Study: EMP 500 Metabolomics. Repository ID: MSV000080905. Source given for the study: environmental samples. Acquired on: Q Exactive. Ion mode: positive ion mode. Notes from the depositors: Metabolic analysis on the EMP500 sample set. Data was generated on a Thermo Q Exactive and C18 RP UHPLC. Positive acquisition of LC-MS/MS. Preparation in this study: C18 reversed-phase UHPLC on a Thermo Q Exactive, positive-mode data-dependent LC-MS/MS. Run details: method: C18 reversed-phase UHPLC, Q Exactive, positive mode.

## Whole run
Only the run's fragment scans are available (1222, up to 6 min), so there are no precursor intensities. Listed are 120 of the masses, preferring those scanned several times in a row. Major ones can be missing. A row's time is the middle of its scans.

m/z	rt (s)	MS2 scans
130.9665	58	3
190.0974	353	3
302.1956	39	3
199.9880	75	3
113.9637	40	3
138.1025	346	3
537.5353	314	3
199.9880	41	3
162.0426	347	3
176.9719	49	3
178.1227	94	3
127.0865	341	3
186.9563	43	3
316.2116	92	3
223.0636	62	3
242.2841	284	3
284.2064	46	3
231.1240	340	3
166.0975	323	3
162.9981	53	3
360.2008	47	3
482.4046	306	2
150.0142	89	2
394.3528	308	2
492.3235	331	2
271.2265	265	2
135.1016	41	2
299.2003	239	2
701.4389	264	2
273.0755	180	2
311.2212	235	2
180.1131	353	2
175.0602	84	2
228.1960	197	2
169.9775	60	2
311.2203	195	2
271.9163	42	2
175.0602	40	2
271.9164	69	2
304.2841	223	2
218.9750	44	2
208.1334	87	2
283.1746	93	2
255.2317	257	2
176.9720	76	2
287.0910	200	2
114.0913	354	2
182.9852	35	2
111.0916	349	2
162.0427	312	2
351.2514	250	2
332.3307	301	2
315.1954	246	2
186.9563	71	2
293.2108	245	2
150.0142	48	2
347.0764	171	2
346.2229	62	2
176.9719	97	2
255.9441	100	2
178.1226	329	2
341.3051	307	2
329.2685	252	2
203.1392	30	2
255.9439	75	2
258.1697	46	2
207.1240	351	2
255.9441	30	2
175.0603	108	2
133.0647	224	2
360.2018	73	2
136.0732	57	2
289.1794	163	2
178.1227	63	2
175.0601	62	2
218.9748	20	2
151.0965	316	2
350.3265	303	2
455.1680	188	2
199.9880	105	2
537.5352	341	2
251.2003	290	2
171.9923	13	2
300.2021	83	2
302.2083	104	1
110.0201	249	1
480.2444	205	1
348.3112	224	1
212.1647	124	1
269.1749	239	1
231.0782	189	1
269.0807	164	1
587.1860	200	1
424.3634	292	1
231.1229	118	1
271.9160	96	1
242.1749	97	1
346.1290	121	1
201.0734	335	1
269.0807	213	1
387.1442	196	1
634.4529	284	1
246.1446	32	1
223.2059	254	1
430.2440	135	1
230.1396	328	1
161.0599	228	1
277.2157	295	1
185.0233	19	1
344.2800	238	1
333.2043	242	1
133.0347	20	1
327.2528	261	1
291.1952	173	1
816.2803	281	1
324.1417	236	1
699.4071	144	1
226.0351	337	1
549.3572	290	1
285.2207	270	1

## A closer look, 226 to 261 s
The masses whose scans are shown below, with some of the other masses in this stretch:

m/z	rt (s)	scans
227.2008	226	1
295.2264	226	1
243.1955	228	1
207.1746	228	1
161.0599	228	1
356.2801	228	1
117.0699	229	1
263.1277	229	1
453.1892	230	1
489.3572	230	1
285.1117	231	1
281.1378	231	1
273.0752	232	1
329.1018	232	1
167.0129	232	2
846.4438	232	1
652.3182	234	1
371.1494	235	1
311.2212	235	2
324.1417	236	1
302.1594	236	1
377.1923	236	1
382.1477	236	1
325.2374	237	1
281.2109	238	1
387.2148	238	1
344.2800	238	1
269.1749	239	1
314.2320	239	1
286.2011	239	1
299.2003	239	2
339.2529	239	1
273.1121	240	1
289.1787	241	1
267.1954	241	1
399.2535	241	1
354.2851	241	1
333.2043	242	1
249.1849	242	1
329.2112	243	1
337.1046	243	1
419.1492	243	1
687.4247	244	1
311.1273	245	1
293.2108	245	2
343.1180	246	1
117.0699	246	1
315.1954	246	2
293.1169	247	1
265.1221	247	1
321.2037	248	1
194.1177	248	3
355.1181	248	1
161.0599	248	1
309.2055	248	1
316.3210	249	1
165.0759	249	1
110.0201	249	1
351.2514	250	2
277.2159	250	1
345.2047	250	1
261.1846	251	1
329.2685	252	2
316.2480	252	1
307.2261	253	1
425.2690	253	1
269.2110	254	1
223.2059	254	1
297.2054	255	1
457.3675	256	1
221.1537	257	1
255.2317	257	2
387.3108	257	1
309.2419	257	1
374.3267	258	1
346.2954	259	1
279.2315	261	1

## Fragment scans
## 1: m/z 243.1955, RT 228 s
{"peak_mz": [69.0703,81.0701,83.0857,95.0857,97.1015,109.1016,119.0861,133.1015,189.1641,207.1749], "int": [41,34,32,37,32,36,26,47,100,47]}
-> Assigned ions: 207.1749 C14H23O+, 189.1641 C14H21+, 133.1015 C10H13+, 109.1016 C8H13+, 95.0857 C7H11+, 69.0703 C5H9+. The ion is C14H27O3+.

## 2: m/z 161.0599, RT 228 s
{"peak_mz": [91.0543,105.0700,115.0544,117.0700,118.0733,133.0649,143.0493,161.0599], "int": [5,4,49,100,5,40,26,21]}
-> Assigned ions: 133.0649 C9H9O+, 117.0700 C9H9+, 115.0544 C9H7+. C10H9O2+; most likely C10H8O2 as [M+H]+. No structure assigned.

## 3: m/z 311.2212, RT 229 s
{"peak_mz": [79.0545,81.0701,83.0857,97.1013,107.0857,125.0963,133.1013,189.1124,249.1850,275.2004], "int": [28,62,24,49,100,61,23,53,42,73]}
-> Fragment formulas: 275.2004 C18H27O2+, 107.0857 C8H11+, 81.0701 C6H9+. The ion is C18H31O4+.

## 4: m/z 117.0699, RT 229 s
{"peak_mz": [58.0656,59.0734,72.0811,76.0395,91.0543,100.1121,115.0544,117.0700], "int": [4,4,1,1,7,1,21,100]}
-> The ion is C9H9+.

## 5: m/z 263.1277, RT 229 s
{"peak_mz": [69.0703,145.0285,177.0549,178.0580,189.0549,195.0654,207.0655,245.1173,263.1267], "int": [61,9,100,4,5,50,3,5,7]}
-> Assigned ions: 195.0654 C10H11O4+, 177.0549 C10H9O3+, 69.0703 C5H9+. The ion is C15H19O4+.

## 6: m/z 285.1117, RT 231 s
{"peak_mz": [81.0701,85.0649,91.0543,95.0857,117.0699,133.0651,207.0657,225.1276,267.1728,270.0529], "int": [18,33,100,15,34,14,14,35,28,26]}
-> Assigned product ions: 117.0699 C9H9+, 91.0543 C7H7+, 85.0649 C5H9O+. Tentative composition C17H17O4+.

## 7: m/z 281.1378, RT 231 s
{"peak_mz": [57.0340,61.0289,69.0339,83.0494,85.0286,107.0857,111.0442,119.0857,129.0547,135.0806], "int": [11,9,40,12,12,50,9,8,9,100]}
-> Peaks explained: 135.0806 C9H11O+, 107.0857 C8H11+, 85.0286 C4H5O2+, 83.0494 C5H7O+, 69.0339 C4H5O+, 57.0340 C3H5O+. The ion is C15H21O5+.
Candidates for C15H22O6 [M+H-H2O]+, with the chance of each:
Cc1ccc(C2OC(CO)C(O)C(C(O)CO)O2)cc1C (0.27)
Cc1ccc(C2OCC(O)C(C(O)C(O)CO)O2)cc1C (0.09)
Cc1ccc(C2OCC(O)C(C(O)C(O)CO)O2)c(C)c1 (0.07)
not listed (0.57)

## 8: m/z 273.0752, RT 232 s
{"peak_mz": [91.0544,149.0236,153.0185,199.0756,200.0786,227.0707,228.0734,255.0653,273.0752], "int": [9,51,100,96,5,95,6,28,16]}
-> Assigned ions: 199.0756 C13H11O2+, 153.0185 C7H5O4+. The ion is C15H13O5+. Class: Flavonoids.

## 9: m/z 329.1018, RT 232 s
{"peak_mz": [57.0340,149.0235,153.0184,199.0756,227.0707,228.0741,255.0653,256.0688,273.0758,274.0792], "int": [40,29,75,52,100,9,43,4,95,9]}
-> Peaks explained: 273.0758 C15H13O5+, 227.0707 C14H11O3+, 153.0184 C7H5O4+. [M+H]+ of C18H16O6, probably Pinobanksin 3-O-propanoate, CCC(=O)OC1C(=O)c2c(O)cc(O)cc2OC1c1ccccc1. Class: Flavonoids.
Candidates for C18H16O6 [M+H]+, with the chance of each:
Pinobanksin 3-O-propanoate, CCC(=O)OC1C(=O)c2c(O)cc(O)cc2OC1c1ccccc1 (0.71)
not listed (0.29)

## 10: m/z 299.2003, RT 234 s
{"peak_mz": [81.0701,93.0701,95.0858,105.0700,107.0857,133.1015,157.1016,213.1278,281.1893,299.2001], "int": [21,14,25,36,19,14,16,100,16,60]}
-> Fragments: 213.1278 C15H17O+, 105.0700 C8H9+, 95.0858 C7H11+, 81.0701 C6H9+. The ion is C20H27O2+.
Candidates for C20H28O3 [M+H-H2O]+, with the chance of each:
Cafestol, CC12CCc3occc3C1CCC13CC(CCC12)C(O)(CO)C3 (0.20)
CC(C)c1ccc2c(c1)C(O)CC1C(C)(C(=O)O)CCCC21C (0.03)
not listed (0.77)

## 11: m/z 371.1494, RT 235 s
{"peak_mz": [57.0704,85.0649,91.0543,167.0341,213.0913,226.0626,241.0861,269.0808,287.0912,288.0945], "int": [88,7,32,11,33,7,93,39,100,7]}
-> Peaks explained: 287.0912 C16H15O5+, 269.0808 C16H13O4+, 241.0861 C15H13O3+, 213.0913 C14H13O2+, 91.0543 C7H7+, 57.0704 C4H9+. The ion is C21H23O6+. Class: Flavonoids.

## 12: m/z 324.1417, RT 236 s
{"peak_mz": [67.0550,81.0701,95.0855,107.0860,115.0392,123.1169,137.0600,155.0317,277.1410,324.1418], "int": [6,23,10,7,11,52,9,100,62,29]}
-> C14H23NNaO6+; most likely C14H23NO6 as [M+Na]+. No structure assigned.

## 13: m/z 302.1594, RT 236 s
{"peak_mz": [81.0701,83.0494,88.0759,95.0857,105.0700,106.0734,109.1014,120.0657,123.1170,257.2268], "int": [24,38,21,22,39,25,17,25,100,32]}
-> Comes out with scan 12, and together they fit one molecule, C14H23NO6, as [M+Na]+ there and [M+H]+ here. The ion is then C14H24NO6+.

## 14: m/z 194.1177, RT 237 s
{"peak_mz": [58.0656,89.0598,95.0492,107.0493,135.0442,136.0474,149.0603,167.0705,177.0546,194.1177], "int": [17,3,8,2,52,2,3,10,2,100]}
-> Fragment formulas: 135.0442 C8H7O2+, 58.0656 C3H8N+. The ion is C11H16NO2+.

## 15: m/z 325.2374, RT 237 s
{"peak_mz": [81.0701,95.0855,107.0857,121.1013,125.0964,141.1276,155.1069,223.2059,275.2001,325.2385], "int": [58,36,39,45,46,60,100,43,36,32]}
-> Fragment formulas: 155.1069 C9H15O2+, 141.1276 C9H17O+, 125.0964 C8H13O+, 81.0701 C6H9+. The ion is C19H33O4+.

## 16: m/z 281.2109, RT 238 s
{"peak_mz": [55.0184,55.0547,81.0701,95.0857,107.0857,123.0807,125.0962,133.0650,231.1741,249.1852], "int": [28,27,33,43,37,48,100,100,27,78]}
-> The ion is C17H29O3+.

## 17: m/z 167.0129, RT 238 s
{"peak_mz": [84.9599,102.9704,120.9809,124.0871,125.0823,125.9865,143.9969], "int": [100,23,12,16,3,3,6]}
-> Probably not a sample metabolite as such: calcium adduct ion, CaC5H7N2O2+.

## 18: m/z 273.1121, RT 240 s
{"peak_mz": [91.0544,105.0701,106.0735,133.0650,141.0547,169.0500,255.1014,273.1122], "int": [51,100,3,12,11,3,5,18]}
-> Peaks explained: 255.1014 C16H15O3+, 141.0547 C7H9O3+, 133.0650 C9H9O+, 105.0701 C8H9+, 91.0544 C7H7+. C16H17O4+; most likely C16H16O4 as [M+H]+. No structure assigned. Class: Linear 1,3-diarylpropanoids.

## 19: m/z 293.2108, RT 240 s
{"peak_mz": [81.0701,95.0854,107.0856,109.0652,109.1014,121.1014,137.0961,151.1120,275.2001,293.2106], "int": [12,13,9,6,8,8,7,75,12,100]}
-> Assigned ions: 275.2001 C18H27O2+, 151.1120 C10H15O+, 95.0854 C7H11+. The ion is C18H29O3+.

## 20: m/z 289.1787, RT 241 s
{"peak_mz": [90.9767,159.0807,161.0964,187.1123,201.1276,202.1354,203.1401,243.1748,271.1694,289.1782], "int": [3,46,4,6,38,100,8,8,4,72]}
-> The ion is C16H26NaO3+. Another ion of the same compound would help confirm this.

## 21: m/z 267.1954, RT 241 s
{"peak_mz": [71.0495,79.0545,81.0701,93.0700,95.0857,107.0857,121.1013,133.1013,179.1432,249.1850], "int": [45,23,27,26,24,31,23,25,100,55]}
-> Fragments: 249.1850 C16H25O2+, 179.1432 C12H19O+, 107.0857 C8H11+, 71.0495 C4H7O+. Level 3: related to FA 18:3;O, with -C2H4 (-28.0313 Da). So [M+H]+ of C16H26O3. Likely change: C2H4 fewer (chain two carbons shorter). Treat the relationship as a lead only.

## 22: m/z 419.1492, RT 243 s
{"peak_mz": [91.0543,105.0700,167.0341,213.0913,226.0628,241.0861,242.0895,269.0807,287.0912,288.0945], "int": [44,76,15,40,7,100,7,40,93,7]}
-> Assigned ions: 287.0912 C16H15O5+, 241.0861 C15H13O3+, 105.0700 C8H9+, 91.0543 C7H7+. Tentative composition C25H23O6+.

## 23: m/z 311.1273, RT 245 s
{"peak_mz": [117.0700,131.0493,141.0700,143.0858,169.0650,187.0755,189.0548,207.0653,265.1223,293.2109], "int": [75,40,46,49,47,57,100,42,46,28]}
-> Peaks explained: 189.0548 C11H9O3+, 117.0700 C9H9+. The ion is C19H19O4+.

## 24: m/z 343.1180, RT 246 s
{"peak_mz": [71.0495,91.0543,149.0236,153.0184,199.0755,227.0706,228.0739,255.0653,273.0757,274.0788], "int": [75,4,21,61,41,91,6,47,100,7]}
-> Peaks explained: 273.0757 C15H13O5+, 255.0653 C15H11O4+, 227.0706 C14H11O3+, 199.0755 C13H11O2+, 153.0184 C7H5O4+, 71.0495 C4H7O+. C19H19O6+; most likely C19H18O6 as [M+H]+. No structure assigned.
Candidates for C19H18O6 [M+H]+, with the chance of each:
CCCC(=O)OC1C(=O)c2c(O)cc(O)cc2OC1c1ccccc1 (0.45)
CC(C)C(=O)OC1C(=O)c2c(O)cc(O)cc2OC1c1ccccc1 (0.20)
not listed (0.35)

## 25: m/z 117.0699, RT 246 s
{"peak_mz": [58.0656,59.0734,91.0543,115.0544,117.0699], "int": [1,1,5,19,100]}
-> The ion is C9H9+.

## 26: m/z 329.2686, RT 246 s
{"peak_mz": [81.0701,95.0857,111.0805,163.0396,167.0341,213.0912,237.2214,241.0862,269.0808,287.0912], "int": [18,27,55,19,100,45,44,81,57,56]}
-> Tentative composition C19H37O4+.

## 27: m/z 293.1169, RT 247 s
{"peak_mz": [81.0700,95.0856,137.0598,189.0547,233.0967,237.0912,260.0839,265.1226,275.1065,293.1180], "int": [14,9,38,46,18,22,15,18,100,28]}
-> Fragments: 275.1065 C19H15O2+, 237.0912 C16H13O2+, 189.0547 C11H9O3+, 137.0598 C8H9O2+. The ion is C19H17O3+.

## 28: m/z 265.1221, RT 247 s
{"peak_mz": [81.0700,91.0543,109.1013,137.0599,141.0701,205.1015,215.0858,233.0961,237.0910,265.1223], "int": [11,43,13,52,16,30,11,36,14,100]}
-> Assigned ions: 233.0961 C17H13O+, 137.0599 C8H9O2+, 91.0543 C7H7+. Tentative composition C18H17O2+.

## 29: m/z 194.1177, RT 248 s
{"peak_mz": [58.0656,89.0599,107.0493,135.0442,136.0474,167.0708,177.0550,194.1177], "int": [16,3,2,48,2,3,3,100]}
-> [M]+ of C11H16NO2; best candidate, uncertain: (4-carboxyphenyl)methyl-trimethylazanium, C[N+](C)(C)Cc1ccc(C(=O)O)cc1.
Candidates for C11H16NO2 [M]+, with the chance of each:
(4-carboxyphenyl)methyl-trimethylazanium, C[N+](C)(C)Cc1ccc(C(=O)O)cc1 (0.56)
(3-carboxyphenyl)methyl-trimethylazanium, C[N+](C)(C)Cc1cccc(C(=O)O)c1 (0.06)
not listed (0.38)

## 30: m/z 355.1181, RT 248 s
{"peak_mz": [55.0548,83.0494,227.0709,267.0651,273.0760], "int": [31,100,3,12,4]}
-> Fragment formulas: 83.0494 C5H7O+, 55.0548 C4H7+. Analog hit: (8,8-dimethyl-2,10-dioxo-9H-pyrano[2,3-f]chromen-9-yl) (Z)-2-methylbut-2-enoate | CC=C(C)C(=O)OC1C(=O)c2c(ccc3ccc(=O)oc23)OC1(C)C | [M+H]+ | delta +12.0000 | +C. Formula C20H18O6, [M+H]+. Treat the relationship as a lead only.

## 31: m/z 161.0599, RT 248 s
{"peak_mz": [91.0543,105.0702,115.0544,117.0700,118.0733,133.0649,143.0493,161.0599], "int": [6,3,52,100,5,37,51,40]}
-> Assigned product ions: 143.0493 C10H7O+, 133.0649 C9H9O+, 117.0700 C9H9+, 115.0544 C9H7+, 91.0543 C7H7+. C10H9O2+; most likely C10H8O2 as [M+H]+. No structure assigned.

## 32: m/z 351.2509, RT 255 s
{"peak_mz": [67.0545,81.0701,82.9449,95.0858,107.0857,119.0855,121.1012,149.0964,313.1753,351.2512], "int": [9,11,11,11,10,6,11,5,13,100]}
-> Tentative composition C21H35O4+. A better scan would help confirm this.

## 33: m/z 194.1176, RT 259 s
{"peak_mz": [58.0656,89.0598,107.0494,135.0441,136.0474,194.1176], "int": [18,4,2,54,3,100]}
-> Assigned ions: 135.0441 C8H7O2+, 58.0656 C3H8N+. [M]+ of C11H16NO2; best candidate, uncertain: (4-carboxyphenyl)methyl-trimethylazanium, C[N+](C)(C)Cc1ccc(C(=O)O)cc1.
Candidates for C11H16NO2 [M]+, with the chance of each:
(4-carboxyphenyl)methyl-trimethylazanium, C[N+](C)(C)Cc1ccc(C(=O)O)cc1 (0.57)
(3-carboxyphenyl)methyl-trimethylazanium, C[N+](C)(C)Cc1cccc(C(=O)O)c1 (0.06)
not listed (0.37)

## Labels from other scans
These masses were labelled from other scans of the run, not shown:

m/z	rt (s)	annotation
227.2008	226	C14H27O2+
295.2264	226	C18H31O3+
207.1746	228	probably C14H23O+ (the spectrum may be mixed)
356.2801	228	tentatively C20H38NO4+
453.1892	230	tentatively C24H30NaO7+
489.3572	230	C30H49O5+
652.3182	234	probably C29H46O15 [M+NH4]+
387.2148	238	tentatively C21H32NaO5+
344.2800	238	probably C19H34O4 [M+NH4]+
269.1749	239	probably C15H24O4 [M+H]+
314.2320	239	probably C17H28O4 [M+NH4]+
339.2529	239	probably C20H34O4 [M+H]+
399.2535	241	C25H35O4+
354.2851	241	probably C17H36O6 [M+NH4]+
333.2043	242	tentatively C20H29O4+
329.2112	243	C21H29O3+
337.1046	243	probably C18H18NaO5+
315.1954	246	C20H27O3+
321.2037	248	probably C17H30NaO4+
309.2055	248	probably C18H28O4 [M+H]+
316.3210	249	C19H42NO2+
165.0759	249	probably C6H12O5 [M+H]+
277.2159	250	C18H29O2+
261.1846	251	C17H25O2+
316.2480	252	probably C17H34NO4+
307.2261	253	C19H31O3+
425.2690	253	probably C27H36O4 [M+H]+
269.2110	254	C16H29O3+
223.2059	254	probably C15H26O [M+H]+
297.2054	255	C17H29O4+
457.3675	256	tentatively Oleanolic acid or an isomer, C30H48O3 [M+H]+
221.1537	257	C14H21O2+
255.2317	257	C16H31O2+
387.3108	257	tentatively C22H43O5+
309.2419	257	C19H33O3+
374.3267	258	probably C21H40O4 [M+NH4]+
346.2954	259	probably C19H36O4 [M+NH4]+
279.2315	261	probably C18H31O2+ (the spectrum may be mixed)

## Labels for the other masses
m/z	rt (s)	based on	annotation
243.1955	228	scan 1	C14H27O3+
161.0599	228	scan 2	probably C10H8O2 [M+H]+
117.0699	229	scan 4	probably C9H9+
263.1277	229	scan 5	C15H19O4+
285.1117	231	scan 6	tentatively C17H17O4+
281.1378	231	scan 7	C15H21O5+
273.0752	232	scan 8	C15H13O5+
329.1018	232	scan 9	likely Pinobanksin 3-O-propanoate, C18H16O6 [M+H]+
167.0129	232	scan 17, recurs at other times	probably a calcium adduct ion (perhaps background, or a peak's tail)
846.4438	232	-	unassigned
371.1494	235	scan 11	C21H23O6+
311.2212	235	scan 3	C18H31O4+
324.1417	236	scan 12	probably C14H23NO6 [M+Na]+
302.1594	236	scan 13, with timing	probably [M+H]+ of the molecule that gives 324.1417 (C14H23NO6)
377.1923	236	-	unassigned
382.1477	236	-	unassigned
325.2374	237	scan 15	C19H33O4+
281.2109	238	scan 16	C17H29O3+
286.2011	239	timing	probably [M+NH4]+ of the molecule that gives 269.1749 (C15H24O4)
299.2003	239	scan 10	C20H27O2+
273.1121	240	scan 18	probably C16H16O4 [M+H]+
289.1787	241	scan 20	probably C16H26NaO3+
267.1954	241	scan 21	probably C16H26O3 [M+H]+
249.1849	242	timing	probably [M+H-H2O]+ of the molecule that gives 267.1954 (C16H26O3)
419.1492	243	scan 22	tentatively C25H23O6+
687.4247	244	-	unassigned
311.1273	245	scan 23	C19H19O4+
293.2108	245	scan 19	C18H29O3+
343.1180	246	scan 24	probably C19H18O6 [M+H]+
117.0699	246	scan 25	probably C9H9+
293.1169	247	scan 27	C19H17O3+
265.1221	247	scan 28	tentatively C18H17O2+
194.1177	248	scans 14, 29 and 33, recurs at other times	tentatively (4-carboxyphenyl)methyl-trimethylazanium, C11H16NO2 [M]+, usually a lab contaminant (perhaps background, or a peak's tail)
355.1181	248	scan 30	probably C20H18O6 [M+H]+
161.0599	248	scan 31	probably C10H8O2 [M+H]+
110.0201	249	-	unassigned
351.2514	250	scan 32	tentatively C21H35O4+
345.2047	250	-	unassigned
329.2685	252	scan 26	tentatively C19H37O4+

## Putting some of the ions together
- At 236 s, 2 masses probably come from one molecule, C14H23NO6: 324.1417 [M+Na]+ and 302.1594 [M+H]+.
- At 239 s, 2 masses probably come from one molecule, C15H24O4: 269.1749 [M+H]+ and 286.2011 [M+NH4]+.
- At 241 s, 2 masses probably come from one molecule, C16H26O3: 267.1954 [M+H]+ and 249.1849 [M+H-H2O]+.